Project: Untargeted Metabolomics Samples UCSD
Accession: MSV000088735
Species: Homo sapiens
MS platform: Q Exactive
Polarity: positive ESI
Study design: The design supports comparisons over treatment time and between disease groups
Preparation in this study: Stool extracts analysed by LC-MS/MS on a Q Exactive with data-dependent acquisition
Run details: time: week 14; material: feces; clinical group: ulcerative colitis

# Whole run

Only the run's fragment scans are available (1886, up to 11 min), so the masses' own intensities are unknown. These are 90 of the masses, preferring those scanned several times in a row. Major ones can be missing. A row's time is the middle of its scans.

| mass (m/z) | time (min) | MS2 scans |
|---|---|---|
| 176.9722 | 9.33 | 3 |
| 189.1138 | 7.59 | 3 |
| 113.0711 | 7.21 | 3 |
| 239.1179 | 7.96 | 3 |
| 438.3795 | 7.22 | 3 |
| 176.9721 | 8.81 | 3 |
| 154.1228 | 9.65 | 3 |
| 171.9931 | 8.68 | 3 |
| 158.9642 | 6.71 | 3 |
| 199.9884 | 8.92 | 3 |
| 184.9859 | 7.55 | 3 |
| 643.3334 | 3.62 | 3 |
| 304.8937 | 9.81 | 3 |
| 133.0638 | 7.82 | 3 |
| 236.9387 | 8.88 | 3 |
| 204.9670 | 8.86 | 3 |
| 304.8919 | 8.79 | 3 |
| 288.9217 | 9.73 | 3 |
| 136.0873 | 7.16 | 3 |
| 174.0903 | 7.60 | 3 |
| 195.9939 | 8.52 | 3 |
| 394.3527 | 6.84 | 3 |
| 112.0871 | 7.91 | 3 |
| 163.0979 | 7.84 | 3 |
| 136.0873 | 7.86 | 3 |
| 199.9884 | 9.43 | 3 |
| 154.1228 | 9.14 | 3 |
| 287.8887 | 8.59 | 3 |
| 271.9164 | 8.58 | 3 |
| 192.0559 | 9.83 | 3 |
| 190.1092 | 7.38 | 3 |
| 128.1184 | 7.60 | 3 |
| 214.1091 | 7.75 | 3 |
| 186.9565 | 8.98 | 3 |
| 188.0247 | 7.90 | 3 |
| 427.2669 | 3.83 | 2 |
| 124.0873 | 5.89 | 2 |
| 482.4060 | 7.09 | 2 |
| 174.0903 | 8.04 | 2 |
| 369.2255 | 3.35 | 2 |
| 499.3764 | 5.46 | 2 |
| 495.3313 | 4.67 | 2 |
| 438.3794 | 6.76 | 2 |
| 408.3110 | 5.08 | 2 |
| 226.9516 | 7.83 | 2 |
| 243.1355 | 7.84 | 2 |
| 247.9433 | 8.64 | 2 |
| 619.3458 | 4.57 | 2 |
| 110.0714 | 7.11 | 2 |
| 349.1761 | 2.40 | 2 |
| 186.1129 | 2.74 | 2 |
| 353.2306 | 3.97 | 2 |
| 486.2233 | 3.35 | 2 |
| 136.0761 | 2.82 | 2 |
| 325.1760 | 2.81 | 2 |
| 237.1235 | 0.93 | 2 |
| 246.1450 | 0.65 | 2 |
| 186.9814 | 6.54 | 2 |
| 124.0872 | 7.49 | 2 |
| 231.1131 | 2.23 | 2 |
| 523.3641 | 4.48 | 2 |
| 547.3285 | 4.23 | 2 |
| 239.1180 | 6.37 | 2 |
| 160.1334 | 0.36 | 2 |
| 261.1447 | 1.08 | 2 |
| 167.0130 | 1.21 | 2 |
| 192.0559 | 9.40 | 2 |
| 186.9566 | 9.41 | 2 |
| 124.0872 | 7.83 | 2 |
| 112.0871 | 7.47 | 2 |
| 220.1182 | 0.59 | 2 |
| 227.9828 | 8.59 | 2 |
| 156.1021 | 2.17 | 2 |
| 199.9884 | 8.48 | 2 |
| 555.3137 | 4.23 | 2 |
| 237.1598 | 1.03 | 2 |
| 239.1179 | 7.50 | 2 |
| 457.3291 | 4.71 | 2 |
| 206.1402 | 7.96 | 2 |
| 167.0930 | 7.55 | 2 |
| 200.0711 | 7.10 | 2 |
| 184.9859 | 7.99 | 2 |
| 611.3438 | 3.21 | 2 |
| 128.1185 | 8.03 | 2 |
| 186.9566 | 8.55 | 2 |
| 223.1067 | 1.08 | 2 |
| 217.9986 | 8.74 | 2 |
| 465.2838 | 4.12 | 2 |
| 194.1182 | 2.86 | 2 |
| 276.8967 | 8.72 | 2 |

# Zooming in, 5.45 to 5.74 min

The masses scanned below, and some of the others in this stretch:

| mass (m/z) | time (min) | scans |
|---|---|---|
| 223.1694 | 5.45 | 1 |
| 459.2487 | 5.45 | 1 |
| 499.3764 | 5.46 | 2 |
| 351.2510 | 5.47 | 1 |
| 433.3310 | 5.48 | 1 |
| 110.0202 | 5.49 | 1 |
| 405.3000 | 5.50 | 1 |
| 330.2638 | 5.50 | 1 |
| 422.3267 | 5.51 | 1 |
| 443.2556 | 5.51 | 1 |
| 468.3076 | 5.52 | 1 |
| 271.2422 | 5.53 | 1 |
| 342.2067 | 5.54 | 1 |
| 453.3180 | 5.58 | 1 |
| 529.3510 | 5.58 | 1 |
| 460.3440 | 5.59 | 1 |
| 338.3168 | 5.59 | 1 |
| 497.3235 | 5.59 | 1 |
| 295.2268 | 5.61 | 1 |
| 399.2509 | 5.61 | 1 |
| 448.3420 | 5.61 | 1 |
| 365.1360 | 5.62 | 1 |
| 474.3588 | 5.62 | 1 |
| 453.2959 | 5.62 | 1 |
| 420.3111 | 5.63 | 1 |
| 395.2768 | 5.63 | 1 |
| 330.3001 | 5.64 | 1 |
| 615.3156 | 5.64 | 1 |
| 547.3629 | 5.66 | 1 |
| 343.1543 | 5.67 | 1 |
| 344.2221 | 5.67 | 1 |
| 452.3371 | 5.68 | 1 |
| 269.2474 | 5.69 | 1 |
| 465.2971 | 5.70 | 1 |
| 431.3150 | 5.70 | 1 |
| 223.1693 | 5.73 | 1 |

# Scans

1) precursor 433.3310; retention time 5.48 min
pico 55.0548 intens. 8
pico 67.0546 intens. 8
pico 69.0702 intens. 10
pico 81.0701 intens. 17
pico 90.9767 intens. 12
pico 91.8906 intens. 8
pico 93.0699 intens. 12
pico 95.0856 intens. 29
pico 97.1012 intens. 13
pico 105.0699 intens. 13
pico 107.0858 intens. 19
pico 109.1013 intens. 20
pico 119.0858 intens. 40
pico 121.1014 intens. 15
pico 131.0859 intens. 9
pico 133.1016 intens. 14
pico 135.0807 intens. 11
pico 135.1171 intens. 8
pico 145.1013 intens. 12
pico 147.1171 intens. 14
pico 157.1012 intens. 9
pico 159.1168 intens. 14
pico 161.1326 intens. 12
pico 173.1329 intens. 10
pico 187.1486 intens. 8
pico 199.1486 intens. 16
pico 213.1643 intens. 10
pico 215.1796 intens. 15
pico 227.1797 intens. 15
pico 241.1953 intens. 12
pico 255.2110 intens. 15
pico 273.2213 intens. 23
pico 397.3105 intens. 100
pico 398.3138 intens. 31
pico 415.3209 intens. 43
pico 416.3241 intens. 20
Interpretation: Ion formula C27H45O4+; adduct and structure open. Likely class: Steroids and steroid derivatives.
Peak formulas, by exact mass: m/z 55.0548 C4H7+ | m/z 67.0546 C5H7+ | m/z 69.0702 C5H9+ | m/z 81.0701 C6H9+ | m/z 93.0699 C7H9+ | m/z 95.0856 C7H11+ | m/z 97.1012 C7H13+ | m/z 105.0699 C8H9+ | m/z 107.0858 C8H11+ | m/z 109.1013 C8H13+ | m/z 119.0858 C9H11+ | m/z 121.1014 C9H13+ | m/z 131.0859 C10H11+ | m/z 133.1016 C10H13+ | m/z 135.0807 C9H11O+ | m/z 135.1171 C10H15+ | m/z 145.1013 C11H13+ | m/z 147.1171 C11H15+ | m/z 157.1012 C12H13+ | m/z 159.1168 C12H15+ | m/z 161.1326 C12H17+ | m/z 173.1329 C13H17+ | m/z 187.1486 C14H19+ | m/z 199.1486 C15H19+ | m/z 213.1643 C16H21+ | m/z 215.1796 C16H23+ | m/z 227.1797 C17H23+ | m/z 241.1953 C18H25+ | m/z 255.2110 C19H27+ | m/z 273.2213 C19H29O+ | m/z 397.3105 C27H41O2+ (2 H2O lost) | m/z 415.3209 C27H43O3+ (H2O lost)

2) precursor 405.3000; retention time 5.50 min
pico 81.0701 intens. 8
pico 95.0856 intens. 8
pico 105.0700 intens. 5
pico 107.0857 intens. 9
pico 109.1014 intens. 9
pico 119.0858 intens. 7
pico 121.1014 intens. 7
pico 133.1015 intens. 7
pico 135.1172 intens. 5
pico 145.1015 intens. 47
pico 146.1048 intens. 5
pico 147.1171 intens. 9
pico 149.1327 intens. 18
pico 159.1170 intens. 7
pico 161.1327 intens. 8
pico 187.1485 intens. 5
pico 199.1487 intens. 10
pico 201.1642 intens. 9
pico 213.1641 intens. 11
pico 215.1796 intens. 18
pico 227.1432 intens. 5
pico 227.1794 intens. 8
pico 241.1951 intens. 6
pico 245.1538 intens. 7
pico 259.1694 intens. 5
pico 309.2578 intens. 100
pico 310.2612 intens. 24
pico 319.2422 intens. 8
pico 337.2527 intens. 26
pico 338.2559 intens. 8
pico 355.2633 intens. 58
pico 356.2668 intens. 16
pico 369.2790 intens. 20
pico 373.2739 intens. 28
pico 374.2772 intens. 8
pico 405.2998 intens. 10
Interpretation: Neutral formula C25H40O4 ([M+H]+); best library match methyl (3alpha)-3-hydroxy-12-oxocholan-24-oate, SMILES COC(=O)CCC(C)C1CCC2C3CCC4CC(O)CCC4(C)C3CC(=O)C12C. Class: Lipids and lipid-like molecules / Steroids and steroid derivatives.
Peak formulas, by exact mass: m/z 81.0701 C6H9+ | m/z 95.0856 C7H11+ | m/z 105.0700 C8H9+ | m/z 107.0857 C8H11+ | m/z 109.1014 C8H13+ | m/z 119.0858 C9H11+ | m/z 121.1014 C9H13+ | m/z 133.1015 C10H13+ | m/z 135.1172 C10H15+ | m/z 145.1015 C11H13+ | m/z 147.1171 C11H15+ | m/z 149.1327 C11H17+ | m/z 159.1170 C12H15+ | m/z 161.1327 C12H17+ | m/z 187.1485 C14H19+ | m/z 199.1487 C15H19+ | m/z 201.1642 C15H21+ | m/z 213.1641 C16H21+ | m/z 215.1796 C16H23+ | m/z 227.1794 C17H23+ | m/z 241.1951 C18H25+ | m/z 245.1538 C16H21O2+ | m/z 259.1694 C17H23O2+ | m/z 309.2578 C23H33+ | m/z 319.2422 C24H31+ | m/z 337.2527 C24H33O+ | m/z 355.2633 C24H35O2+ | m/z 369.2790 C25H37O2+ (2 H2O lost) | m/z 373.2739 C24H37O3+ (CH4O lost) | m/z 405.2998 C25H41O4+ (precursor)

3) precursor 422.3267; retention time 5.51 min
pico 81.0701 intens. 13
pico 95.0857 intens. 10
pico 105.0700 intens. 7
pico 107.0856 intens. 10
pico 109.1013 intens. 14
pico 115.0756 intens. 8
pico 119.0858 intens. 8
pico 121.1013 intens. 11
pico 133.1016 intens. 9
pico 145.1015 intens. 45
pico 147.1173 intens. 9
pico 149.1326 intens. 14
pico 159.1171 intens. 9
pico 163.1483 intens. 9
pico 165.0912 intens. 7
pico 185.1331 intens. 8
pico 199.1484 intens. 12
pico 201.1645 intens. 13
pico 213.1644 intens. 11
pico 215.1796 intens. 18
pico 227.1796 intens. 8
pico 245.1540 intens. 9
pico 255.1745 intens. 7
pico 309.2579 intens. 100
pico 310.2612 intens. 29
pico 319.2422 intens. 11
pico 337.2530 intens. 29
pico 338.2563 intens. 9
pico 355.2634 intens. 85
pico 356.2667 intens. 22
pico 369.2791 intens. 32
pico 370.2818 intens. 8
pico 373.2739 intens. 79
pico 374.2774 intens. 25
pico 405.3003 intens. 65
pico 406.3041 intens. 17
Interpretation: Comes out with scan 2, and the two masses fit one molecule, C25H40O4, as [M+H]+ there and [M+NH4]+ here. So this ion is probably C25H44NO4+.
Peak formulas, by exact mass: m/z 81.0701 C6H9+ | m/z 95.0857 C7H11+ | m/z 105.0700 C8H9+ | m/z 107.0856 C8H11+ | m/z 109.1013 C8H13+ | m/z 115.0756 C6H11O2+ | m/z 119.0858 C9H11+ | m/z 121.1013 C9H13+ | m/z 133.1016 C10H13+ | m/z 145.1015 C11H13+ | m/z 147.1173 C11H15+ | m/z 149.1326 C11H17+ | m/z 159.1171 C12H15+ | m/z 163.1483 C12H19+ | m/z 165.0912 C10H13O2+ | m/z 185.1331 C14H17+ | m/z 199.1484 C15H19+ | m/z 201.1645 C15H21+ | m/z 213.1644 C16H21+ | m/z 215.1796 C16H23+ | m/z 227.1796 C17H23+ | m/z 309.2579 C23H33+ | m/z 319.2422 C24H31+ | m/z 337.2530 C24H33O+ | m/z 355.2634 C24H35O2+ | m/z 369.2791 C25H37O2+ (2 H2O + NH3 lost) | m/z 373.2739 C24H37O3+ | m/z 405.3003 C25H41O4+ (NH3 lost)

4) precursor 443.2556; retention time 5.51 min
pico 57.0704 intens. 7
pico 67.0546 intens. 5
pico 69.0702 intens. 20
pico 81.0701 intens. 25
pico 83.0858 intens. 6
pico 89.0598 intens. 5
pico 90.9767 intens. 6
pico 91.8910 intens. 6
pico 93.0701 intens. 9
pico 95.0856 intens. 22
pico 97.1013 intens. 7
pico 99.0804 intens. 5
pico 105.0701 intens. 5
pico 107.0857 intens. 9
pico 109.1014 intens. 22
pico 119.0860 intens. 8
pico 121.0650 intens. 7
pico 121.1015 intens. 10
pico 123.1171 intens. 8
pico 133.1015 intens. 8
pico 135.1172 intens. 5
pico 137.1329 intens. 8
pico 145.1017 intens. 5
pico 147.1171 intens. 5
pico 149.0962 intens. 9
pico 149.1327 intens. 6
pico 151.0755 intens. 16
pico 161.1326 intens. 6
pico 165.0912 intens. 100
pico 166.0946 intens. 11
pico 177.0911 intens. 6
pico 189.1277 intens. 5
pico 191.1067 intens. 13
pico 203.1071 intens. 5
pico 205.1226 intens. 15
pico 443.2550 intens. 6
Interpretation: Appears at about the same time as scan 2, and the two masses fit one molecule, C25H40O4, as [M+H]+ there and [M+K]+ here. [M+K]+ of C25H40O4; probably methyl (3alpha)-3-hydroxy-12-oxocholan-24-oate, COC(=O)CCC(C)C1CCC2C3CCC4CC(O)CCC4(C)C3CC(=O)C12C or a near isomer. This ion alone may not settle the call.
Peak formulas, by exact mass: m/z 57.0704 C4H9+ | m/z 67.0546 C5H7+ | m/z 69.0702 C5H9+ | m/z 81.0701 C6H9+ | m/z 83.0858 C6H11+ | m/z 93.0701 C7H9+ | m/z 95.0856 C7H11+ | m/z 97.1013 C7H13+ | m/z 99.0804 C6H11O+ | m/z 105.0701 C8H9+ | m/z 107.0857 C8H11+ | m/z 109.1014 C8H13+ | m/z 119.0860 C9H11+ | m/z 121.0650 C8H9O+ | m/z 121.1015 C9H13+ | m/z 123.1171 C9H15+ | m/z 133.1015 C10H13+ | m/z 135.1172 C10H15+ | m/z 137.1329 C10H17+ | m/z 145.1017 C11H13+ | m/z 147.1171 C11H15+ | m/z 149.0962 C10H13O+ | m/z 149.1327 C11H17+ | m/z 151.0755 C9H11O2+ | m/z 161.1326 C12H17+ | m/z 165.0912 C10H13O2+ | m/z 177.0911 C11H13O2+ | m/z 189.1277 C13H17O+ | m/z 191.1067 C12H15O2+ | m/z 203.1071 C13H15O2+ | m/z 205.1226 C13H17O2+ | m/z 443.2550 C25H40KO4+ (precursor)

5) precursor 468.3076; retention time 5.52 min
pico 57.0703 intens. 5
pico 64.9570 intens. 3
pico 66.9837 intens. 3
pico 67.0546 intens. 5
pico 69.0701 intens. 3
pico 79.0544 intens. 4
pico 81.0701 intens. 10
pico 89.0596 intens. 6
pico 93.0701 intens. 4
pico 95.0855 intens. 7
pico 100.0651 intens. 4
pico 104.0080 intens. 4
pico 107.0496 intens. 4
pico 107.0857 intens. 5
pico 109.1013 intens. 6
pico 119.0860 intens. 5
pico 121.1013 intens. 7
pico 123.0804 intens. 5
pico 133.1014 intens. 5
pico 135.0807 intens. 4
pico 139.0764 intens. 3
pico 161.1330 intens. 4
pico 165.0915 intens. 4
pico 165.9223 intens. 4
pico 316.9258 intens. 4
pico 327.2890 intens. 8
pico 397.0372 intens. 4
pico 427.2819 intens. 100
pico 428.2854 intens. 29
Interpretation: Candidate ion formulas, none certain: C24H42N3O6+, score 0.18. Low-mass fragments fit 121.1013 C9H13+, 109.1013 C8H13+, 95.0855 C7H11+, 89.0596 C4H9O2+, 81.0701 C6H9+, 57.0703 C4H9+.

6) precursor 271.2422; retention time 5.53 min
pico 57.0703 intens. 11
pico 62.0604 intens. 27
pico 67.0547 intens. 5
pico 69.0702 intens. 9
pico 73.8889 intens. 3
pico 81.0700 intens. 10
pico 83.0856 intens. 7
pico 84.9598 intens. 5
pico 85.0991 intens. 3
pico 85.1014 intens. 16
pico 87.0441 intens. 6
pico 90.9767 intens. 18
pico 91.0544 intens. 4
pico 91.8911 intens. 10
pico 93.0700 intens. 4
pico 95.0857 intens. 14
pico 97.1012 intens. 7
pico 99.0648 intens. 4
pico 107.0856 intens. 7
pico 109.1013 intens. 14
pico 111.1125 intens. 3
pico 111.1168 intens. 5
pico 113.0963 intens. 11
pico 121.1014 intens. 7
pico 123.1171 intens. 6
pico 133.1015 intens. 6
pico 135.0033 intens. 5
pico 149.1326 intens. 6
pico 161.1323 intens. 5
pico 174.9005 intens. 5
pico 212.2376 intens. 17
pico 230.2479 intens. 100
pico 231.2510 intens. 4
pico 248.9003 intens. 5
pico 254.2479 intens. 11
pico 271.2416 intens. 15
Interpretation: Ion formula C20H31+; adduct and structure open. This scan alone may not settle the call. Some main peaks are unassigned, so the spectrum may be mixed.

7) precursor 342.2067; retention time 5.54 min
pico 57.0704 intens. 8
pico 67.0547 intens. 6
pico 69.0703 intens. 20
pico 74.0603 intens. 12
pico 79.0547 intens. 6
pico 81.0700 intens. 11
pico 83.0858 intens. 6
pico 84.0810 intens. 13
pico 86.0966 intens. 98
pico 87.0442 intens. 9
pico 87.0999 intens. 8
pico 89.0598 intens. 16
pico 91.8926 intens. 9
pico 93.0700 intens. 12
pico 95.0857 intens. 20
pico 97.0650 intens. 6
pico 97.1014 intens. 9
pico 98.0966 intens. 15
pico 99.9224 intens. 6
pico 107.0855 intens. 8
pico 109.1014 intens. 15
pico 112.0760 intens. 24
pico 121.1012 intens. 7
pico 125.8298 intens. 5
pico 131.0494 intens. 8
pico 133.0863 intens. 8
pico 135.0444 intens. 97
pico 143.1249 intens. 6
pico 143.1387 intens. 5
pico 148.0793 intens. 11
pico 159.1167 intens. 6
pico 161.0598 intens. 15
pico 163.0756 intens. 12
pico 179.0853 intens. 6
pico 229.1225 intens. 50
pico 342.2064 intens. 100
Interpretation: C21H27NO3, [M+H]+: Pipernonaline or an isomer (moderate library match). O=C(C=CCCCCC=Cc1ccc2c(c1)OCO2)N1CCCCC1.
Peak formulas, by exact mass: m/z 67.0547 C5H7+ | m/z 69.0703 C5H9+ | m/z 79.0547 C6H7+ | m/z 81.0700 C6H9+ | m/z 84.0810 C5H10N+ | m/z 86.0966 C5H12N+ | m/z 98.0966 C6H12N+ | m/z 107.0855 C8H11+ | m/z 112.0760 C6H10NO+ | m/z 131.0494 C9H7O+ | m/z 135.0444 C8H7O2+ | m/z 161.0598 C10H9O2+ | m/z 229.1225 C15H17O2+ | m/z 342.2064 C21H28NO3+ (precursor)

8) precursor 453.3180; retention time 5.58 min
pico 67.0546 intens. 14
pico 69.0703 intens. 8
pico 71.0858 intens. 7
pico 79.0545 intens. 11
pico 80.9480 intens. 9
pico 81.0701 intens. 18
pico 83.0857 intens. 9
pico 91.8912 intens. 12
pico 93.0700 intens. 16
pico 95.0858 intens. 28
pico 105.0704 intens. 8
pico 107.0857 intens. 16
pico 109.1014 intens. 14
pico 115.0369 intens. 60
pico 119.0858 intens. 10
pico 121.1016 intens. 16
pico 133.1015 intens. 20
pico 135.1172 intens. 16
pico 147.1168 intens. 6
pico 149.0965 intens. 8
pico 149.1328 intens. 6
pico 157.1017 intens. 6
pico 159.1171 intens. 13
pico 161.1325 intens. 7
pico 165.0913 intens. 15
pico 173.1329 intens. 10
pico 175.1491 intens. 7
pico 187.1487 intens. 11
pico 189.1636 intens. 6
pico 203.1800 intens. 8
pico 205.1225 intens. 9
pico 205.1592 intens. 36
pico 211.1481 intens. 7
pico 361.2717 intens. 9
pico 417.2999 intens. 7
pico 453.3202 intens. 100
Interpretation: Low-mass fragments fit 173.1329 C13H17+, 161.1325 C12H17+, 159.1171 C12H15+, 157.1017 C12H13+, 149.1328 C11H17+, 149.0965 C10H13O+, 147.1168 C11H15+, 135.1172 C10H15+, 133.1015 C10H13+, 121.1016 C9H13+, 119.0858 C9H11+, 109.1014 C8H13+, 107.0857 C8H11+, 105.0704 C8H9+, 95.0858 C7H11+, 93.0700 C7H9+, 83.0857 C6H11+, 81.0701 C6H9+, 79.0545 C6H7+, 71.0858 C5H11+, 69.0703 C5H9+, 67.0546 C5H7+.

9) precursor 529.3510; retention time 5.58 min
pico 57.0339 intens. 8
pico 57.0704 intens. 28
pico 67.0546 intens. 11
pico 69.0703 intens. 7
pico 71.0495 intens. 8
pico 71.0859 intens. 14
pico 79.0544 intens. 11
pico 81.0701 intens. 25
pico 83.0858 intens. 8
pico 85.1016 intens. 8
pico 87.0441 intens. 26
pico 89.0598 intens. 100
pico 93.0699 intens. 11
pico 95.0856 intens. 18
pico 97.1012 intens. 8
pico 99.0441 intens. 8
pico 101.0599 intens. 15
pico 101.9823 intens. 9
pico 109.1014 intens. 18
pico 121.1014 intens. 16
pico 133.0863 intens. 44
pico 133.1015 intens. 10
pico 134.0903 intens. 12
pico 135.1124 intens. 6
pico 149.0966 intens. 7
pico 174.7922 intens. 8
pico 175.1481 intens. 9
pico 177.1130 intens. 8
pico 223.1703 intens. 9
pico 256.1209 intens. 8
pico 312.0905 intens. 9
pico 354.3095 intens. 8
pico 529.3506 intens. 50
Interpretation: Tentative composition C30H50NaO6+. This ion alone may not settle the call.
Peak formulas, by exact mass: m/z 57.0339 C3H5O+ | m/z 57.0704 C4H9+ | m/z 67.0546 C5H7+ | m/z 69.0703 C5H9+ | m/z 71.0495 C4H7O+ | m/z 71.0859 C5H11+ | m/z 79.0544 C6H7+ | m/z 81.0701 C6H9+ | m/z 83.0858 C6H11+ | m/z 85.1016 C6H13+ | m/z 87.0441 C4H7O2+ | m/z 93.0699 C7H9+ | m/z 95.0856 C7H11+ | m/z 97.1012 C7H13+ | m/z 99.0441 C5H7O2+ | m/z 101.0599 C5H9O2+ | m/z 109.1014 C8H13+ | m/z 121.1014 C9H13+ | m/z 133.1015 C10H13+ | m/z 149.0966 C10H13O+ | m/z 175.1481 C13H19+ | m/z 223.1703 C14H23O2+ | m/z 529.3506 C30H50NaO6+ (precursor)

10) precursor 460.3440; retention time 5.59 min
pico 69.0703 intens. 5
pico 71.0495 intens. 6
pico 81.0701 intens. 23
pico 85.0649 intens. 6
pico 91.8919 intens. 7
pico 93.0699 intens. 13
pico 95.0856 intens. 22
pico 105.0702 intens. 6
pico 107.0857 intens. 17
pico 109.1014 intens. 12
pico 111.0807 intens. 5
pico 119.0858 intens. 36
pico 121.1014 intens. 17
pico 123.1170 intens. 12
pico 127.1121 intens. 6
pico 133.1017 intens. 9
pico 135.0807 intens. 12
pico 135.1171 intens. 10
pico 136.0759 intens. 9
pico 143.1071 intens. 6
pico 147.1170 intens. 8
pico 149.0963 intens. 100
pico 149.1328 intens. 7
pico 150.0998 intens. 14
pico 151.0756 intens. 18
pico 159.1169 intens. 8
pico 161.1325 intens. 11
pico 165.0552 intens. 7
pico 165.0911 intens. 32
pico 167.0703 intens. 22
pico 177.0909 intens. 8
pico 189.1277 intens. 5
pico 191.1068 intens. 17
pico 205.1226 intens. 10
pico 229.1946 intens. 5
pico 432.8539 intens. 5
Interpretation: Candidate ion formulas, none certain: C28H46NO4+, score 0.44. Low-mass fragments fit 161.1325 C12H17+, 159.1169 C12H15+, 149.1328 C11H17+, 149.0963 C10H13O+, 147.1170 C11H15+, 143.1071 C8H15O2+, 136.0759 C8H10NO+, 135.1171 C10H15+, 135.0807 C9H11O+, 133.1017 C10H13+, 127.1121 C8H15O+, 123.1170 C9H15+, 121.1014 C9H13+, 119.0858 C9H11+, 111.0807 C7H11O+, 109.1014 C8H13+, 107.0857 C8H11+, 105.0702 C8H9+, 95.0856 C7H11+, 93.0699 C7H9+, 85.0649 C5H9O+, 81.0701 C6H9+, 71.0495 C4H7O+, 69.0703 C5H9+.

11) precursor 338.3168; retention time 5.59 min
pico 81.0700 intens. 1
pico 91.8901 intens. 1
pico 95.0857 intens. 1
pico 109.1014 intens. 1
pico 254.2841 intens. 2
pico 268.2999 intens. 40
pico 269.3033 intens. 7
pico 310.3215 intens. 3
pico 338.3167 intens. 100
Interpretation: Candidate ion formulas, none certain: C20H40N3O+, score 0.83. The first would be C20H39N3O as [M+H]+. If C20H40N3O+: fragment formulas: 310.3215 C19H40N3+, 268.2999 C18H38N+, 254.2841 C17H36N+.

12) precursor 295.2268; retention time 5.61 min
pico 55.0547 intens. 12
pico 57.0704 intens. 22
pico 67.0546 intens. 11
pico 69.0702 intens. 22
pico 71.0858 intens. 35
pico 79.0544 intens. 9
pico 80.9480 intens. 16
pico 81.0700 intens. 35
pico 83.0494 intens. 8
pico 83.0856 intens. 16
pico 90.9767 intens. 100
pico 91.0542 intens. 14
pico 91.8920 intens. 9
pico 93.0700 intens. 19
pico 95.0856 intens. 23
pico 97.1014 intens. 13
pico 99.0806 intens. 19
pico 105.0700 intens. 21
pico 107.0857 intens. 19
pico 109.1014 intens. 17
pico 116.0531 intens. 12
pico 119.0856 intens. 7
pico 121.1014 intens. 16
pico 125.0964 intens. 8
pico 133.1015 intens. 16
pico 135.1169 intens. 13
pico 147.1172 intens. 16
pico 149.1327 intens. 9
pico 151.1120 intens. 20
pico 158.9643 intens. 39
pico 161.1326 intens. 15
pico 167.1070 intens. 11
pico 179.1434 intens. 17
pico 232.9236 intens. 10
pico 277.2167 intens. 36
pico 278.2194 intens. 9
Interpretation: Ion C18H31O3+, likely [M+H]+ of C18H30O3; structure open.
Peak formulas, by exact mass: m/z 55.0547 C4H7+ | m/z 57.0704 C4H9+ | m/z 67.0546 C5H7+ | m/z 69.0702 C5H9+ | m/z 71.0858 C5H11+ | m/z 79.0544 C6H7+ | m/z 81.0700 C6H9+ | m/z 83.0494 C5H7O+ | m/z 83.0856 C6H11+ | m/z 91.0542 C7H7+ | m/z 93.0700 C7H9+ | m/z 95.0856 C7H11+ | m/z 97.1014 C7H13+ | m/z 99.0806 C6H11O+ | m/z 105.0700 C8H9+ | m/z 107.0857 C8H11+ | m/z 109.1014 C8H13+ | m/z 119.0856 C9H11+ | m/z 121.1014 C9H13+ | m/z 125.0964 C8H13O+ | m/z 133.1015 C10H13+ | m/z 135.1169 C10H15+ | m/z 147.1172 C11H15+ | m/z 149.1327 C11H17+ | m/z 151.1120 C10H15O+ | m/z 161.1326 C12H17+ | m/z 167.1070 C10H15O2+ | m/z 179.1434 C12H19O+ | m/z 277.2167 C18H29O2+ (H2O lost)

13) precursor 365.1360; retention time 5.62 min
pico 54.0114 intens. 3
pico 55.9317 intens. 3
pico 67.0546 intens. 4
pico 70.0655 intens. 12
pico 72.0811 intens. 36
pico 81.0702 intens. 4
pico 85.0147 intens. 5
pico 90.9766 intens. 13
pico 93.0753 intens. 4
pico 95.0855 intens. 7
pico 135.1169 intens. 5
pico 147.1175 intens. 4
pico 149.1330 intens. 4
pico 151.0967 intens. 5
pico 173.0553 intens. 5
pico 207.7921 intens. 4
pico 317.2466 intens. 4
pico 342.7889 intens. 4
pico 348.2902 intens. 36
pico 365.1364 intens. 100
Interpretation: Low-mass fragments fit 151.0967 C6H15O4+, 149.1330 C11H17+, 147.1175 C11H15+, 135.1169 C10H15+, 95.0855 C7H11+, 81.0702 C6H9+, 72.0811 C4H10N+, 70.0655 C4H8N+, 67.0546 C5H7+. Often a marker: 70.0655 (proline immonium); isomers are possible.

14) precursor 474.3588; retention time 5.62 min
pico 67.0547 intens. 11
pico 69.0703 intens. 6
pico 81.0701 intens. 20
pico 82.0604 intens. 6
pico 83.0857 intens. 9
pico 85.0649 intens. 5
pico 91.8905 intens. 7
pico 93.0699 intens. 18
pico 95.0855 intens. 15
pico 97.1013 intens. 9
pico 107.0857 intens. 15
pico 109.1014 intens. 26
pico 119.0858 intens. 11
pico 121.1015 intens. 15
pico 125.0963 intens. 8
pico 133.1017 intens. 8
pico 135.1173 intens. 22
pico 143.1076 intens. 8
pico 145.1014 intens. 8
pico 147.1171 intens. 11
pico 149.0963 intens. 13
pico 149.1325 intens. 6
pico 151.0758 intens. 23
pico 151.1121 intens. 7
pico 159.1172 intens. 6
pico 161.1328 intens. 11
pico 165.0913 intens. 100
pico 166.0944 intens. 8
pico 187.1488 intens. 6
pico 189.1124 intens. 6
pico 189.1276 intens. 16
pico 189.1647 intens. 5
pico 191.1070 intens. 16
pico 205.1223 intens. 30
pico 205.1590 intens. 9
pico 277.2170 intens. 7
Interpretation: Tentative composition C29H48NO4+.
Peak formulas, by exact mass: m/z 67.0547 C5H7+ | m/z 69.0703 C5H9+ | m/z 81.0701 C6H9+ | m/z 83.0857 C6H11+ | m/z 85.0649 C5H9O+ | m/z 93.0699 C7H9+ | m/z 95.0855 C7H11+ | m/z 97.1013 C7H13+ | m/z 107.0857 C8H11+ | m/z 109.1014 C8H13+ | m/z 119.0858 C9H11+ | m/z 121.1015 C9H13+ | m/z 125.0963 C8H13O+ | m/z 133.1017 C10H13+ | m/z 135.1173 C10H15+ | m/z 143.1076 C8H15O2+ | m/z 145.1014 C11H13+ | m/z 147.1171 C11H15+ | m/z 149.0963 C10H13O+ | m/z 149.1325 C11H17+ | m/z 151.0758 C9H11O2+ | m/z 151.1121 C10H15O+ | m/z 159.1172 C12H15+ | m/z 161.1328 C12H17+ | m/z 165.0913 C10H13O2+ | m/z 187.1488 C14H19+ | m/z 189.1124 C9H17O4+ | m/z 189.1276 C13H17O+ | m/z 189.1647 C14H21+ | m/z 191.1070 C12H15O2+ | m/z 205.1223 C13H17O2+ | m/z 205.1590 C14H21O+ | m/z 277.2170 C18H29O2+

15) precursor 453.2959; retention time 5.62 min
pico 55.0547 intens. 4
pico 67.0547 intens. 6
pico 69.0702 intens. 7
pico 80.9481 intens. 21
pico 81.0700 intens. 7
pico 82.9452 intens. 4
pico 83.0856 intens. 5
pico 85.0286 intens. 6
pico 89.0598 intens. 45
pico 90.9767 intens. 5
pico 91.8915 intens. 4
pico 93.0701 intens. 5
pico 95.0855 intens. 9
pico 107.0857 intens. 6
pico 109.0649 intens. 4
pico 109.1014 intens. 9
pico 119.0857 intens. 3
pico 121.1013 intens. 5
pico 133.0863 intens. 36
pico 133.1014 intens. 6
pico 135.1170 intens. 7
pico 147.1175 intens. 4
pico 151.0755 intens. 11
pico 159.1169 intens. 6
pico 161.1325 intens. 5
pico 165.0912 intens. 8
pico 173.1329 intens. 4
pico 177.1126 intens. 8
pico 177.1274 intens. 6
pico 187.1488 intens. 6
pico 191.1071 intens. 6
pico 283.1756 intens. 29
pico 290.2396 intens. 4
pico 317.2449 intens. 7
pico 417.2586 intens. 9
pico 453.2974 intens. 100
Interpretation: Low-mass fragments fit 173.1329 C13H17+, 161.1325 C12H17+, 159.1169 C12H15+, 147.1175 C11H15+, 135.1170 C10H15+, 133.1014 C10H13+, 133.0863 C6H13O3+, 121.1013 C9H13+, 119.0857 C9H11+, 109.1014 C8H13+, 109.0649 C7H9O+, 107.0857 C8H11+, 95.0855 C7H11+, 93.0701 C7H9+, 89.0598 C4H9O2+, 85.0286 C4H5O2+, 83.0856 C6H11+, 81.0700 C6H9+, 69.0702 C5H9+, 67.0547 C5H7+, 55.0547 C4H7+. Often a marker: 133.0863 (polyethylene glycol unit), 89.0598 (polyethylene glycol unit); isomers are possible.

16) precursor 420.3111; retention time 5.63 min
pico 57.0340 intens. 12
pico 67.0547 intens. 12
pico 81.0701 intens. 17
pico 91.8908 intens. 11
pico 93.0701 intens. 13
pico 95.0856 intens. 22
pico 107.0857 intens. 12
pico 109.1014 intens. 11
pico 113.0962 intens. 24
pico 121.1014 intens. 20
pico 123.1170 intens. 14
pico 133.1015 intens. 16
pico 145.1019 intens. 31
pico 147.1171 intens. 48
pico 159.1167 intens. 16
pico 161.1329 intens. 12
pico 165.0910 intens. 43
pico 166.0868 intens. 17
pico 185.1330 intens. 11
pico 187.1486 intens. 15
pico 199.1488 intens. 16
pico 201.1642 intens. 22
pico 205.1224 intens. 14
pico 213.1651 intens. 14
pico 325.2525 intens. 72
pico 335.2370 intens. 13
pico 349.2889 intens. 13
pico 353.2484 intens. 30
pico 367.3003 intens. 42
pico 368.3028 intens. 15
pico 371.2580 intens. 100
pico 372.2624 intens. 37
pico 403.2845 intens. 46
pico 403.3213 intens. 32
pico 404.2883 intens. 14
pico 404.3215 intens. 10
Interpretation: Ion formula C25H42NO4+; adduct and structure open. Likely class: Steroids and steroid derivatives.
Peak formulas, by exact mass: m/z 57.0340 C3H5O+ | m/z 67.0547 C5H7+ | m/z 81.0701 C6H9+ | m/z 93.0701 C7H9+ | m/z 95.0856 C7H11+ | m/z 107.0857 C8H11+ | m/z 109.1014 C8H13+ | m/z 113.0962 C7H13O+ | m/z 121.1014 C9H13+ | m/z 123.1170 C9H15+ | m/z 133.1015 C10H13+ | m/z 145.1019 C11H13+ | m/z 147.1171 C11H15+ | m/z 159.1167 C12H15+ | m/z 161.1329 C12H17+ | m/z 165.0910 C10H13O2+ | m/z 166.0868 C9H12NO2+ | m/z 185.1330 C14H17+ | m/z 187.1486 C14H19+ | m/z 199.1488 C15H19+ | m/z 201.1642 C15H21+ | m/z 205.1224 C13H17O2+ | m/z 213.1651 C16H21+ | m/z 325.2525 C23H33O+ | m/z 335.2370 C24H31O+ | m/z 353.2484 C24H33O2+ | m/z 371.2580 C24H35O3+ | m/z 403.2845 C25H39O4+ (NH3 lost)

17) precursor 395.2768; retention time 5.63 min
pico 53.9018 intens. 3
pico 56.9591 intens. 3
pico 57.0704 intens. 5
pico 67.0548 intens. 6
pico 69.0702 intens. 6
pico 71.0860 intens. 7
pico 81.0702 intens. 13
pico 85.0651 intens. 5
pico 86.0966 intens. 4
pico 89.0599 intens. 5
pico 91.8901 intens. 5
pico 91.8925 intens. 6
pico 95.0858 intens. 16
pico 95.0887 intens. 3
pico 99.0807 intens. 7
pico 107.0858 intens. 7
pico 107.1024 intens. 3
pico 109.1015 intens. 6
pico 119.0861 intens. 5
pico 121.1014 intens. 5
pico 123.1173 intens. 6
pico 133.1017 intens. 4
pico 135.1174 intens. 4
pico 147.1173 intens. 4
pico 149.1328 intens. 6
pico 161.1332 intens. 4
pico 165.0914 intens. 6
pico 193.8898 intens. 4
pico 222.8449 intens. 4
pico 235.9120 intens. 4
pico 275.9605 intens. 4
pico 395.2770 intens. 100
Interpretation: Low-mass fragments fit 165.0914 C10H13O2+, 161.1332 C12H17+, 149.1328 C11H17+, 147.1173 C11H15+, 135.1174 C10H15+, 133.1017 C10H13+, 123.1173 C9H15+, 121.1014 C9H13+, 119.0861 C9H11+, 109.1015 C8H13+, 107.0858 C8H11+, 99.0807 C6H11O+, 95.0858 C7H11+, 89.0599 C4H9O2+, 86.0966 C5H12N+, 85.0651 C5H9O+, 81.0702 C6H9+, 71.0860 C5H11+, 69.0702 C5H9+, 67.0548 C5H7+, 57.0704 C4H9+. Often a marker: 89.0599 (polyethylene glycol unit), 86.0966 (leucine or isoleucine immonium); isomers are possible.

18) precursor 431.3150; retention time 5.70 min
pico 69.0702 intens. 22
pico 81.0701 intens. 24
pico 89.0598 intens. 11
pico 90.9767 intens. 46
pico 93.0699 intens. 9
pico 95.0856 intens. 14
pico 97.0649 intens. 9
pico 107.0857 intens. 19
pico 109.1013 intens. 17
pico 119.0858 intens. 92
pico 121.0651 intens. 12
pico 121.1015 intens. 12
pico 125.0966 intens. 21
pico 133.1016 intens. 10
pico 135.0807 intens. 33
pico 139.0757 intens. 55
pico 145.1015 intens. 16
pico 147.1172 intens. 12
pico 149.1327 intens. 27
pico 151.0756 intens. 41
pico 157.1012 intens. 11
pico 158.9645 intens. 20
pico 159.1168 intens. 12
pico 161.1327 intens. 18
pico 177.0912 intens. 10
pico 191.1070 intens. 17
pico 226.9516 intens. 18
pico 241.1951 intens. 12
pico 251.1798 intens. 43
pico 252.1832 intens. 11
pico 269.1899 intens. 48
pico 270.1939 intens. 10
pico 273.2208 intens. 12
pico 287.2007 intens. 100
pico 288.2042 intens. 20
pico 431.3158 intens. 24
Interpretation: [M+H]+ of C27H42O4; probably Ruscogenin, CC1CCC2(OC1)OC1CC3C4CC=C5CC(O)CC(O)C5(C)C4CCC3(C)C1C2C or a near isomer.
Chance of each structure for C27H42O4 [M+H]+: Ruscogenin, CC1CCC2(OC1)OC1CC3C4CC=C5CC(O)CC(O)C5(C)C4CCC3(C)C1C2C, p=17% | Yuccagenin, CC1CCC2(OC1)OC1CC3C4CC=C5CC(O)C(O)CC5(C)C4CCC3(C)C1C2C, p=15% | not listed, p=68%
Peak formulas, by exact mass: m/z 69.0702 C5H9+ | m/z 81.0701 C6H9+ | m/z 93.0699 C7H9+ | m/z 95.0856 C7H11+ | m/z 97.0649 C6H9O+ | m/z 107.0857 C8H11+ | m/z 109.1013 C8H13+ | m/z 119.0858 C9H11+ | m/z 121.0651 C8H9O+ | m/z 121.1015 C9H13+ | m/z 125.0966 C8H13O+ | m/z 133.1016 C10H13+ | m/z 135.0807 C9H11O+ | m/z 139.0757 C8H11O2+ | m/z 145.1015 C11H13+ | m/z 147.1172 C11H15+ | m/z 149.1327 C11H17+ | m/z 151.0756 C9H11O2+ | m/z 157.1012 C12H13+ | m/z 159.1168 C12H15+ | m/z 161.1327 C12H17+ | m/z 177.0912 C11H13O2+ | m/z 191.1070 C12H15O2+ | m/z 241.1951 C18H25+ | m/z 269.1899 C19H25O+ | m/z 273.2208 C19H29O+ | m/z 287.2007 C19H27O2+ | m/z 431.3158 C27H43O4+ (precursor)

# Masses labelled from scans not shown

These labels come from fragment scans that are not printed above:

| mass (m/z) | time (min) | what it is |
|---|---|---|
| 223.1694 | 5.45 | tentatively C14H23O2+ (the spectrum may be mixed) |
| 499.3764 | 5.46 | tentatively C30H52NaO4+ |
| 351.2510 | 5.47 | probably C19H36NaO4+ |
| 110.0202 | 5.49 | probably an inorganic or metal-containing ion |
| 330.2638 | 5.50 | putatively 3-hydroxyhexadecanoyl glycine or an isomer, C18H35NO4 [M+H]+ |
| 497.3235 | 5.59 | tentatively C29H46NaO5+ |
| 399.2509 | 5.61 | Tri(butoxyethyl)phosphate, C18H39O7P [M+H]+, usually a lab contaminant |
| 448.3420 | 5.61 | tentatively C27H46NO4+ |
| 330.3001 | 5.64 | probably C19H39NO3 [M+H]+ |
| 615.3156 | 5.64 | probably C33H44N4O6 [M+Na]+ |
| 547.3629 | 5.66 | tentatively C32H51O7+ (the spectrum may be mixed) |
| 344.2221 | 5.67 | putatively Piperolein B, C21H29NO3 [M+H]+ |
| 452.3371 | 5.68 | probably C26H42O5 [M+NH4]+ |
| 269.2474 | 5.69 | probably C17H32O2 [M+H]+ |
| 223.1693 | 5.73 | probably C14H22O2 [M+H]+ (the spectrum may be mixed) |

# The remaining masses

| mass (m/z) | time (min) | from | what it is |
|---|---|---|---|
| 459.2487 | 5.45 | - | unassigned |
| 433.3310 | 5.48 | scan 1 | C27H45O4+ |
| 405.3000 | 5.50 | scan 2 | putatively methyl (3alpha)-3-hydroxy-12-oxocholan-24-oate, C25H40O4 [M+H]+ |
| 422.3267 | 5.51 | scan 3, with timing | probably [M+NH4]+ of the molecule that gives 405.3000 (C25H40O4) |
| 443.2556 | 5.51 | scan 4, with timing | probably [M+K]+ of the molecule that gives 405.3000 (C25H40O4) |
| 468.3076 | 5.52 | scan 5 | unassigned |
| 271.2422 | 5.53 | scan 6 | probably C20H31+ (the spectrum may be mixed) |
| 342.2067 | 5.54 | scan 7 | tentatively Pipernonaline or an isomer, C21H27NO3 [M+H]+ |
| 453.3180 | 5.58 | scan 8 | unassigned |
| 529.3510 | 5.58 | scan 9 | tentatively C30H50NaO6+ |
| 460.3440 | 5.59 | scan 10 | unassigned |
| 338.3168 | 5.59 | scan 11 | unassigned |
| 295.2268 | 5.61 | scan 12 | probably C18H30O3 [M+H]+ |
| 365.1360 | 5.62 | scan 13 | unassigned |
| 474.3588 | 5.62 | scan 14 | tentatively C29H48NO4+ |
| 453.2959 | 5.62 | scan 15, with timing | probably [M+Na]+ of the molecule that gives 431.3150 (likely Ruscogenin or an isomer) |
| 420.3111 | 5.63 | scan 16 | C25H42NO4+ |
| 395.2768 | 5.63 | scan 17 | unassigned |
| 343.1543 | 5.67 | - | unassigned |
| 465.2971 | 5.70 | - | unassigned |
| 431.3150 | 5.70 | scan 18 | likely Ruscogenin or an isomer, C27H42O4 [M+H]+ |

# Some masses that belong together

- At 5.50 min, 3 masses probably come from one molecule, putatively methyl (3alpha)-3-hydroxy-12-oxocholan-24-oate (C25H40O4): 405.3000 [M+H]+, 422.3267 [M+NH4]+ and 443.2556 [M+K]+.
- At 5.70 min, 2 masses probably come from one molecule, likely Ruscogenin or an isomer (C27H42O4): 431.3150 [M+H]+ and 453.2959 [M+Na]+.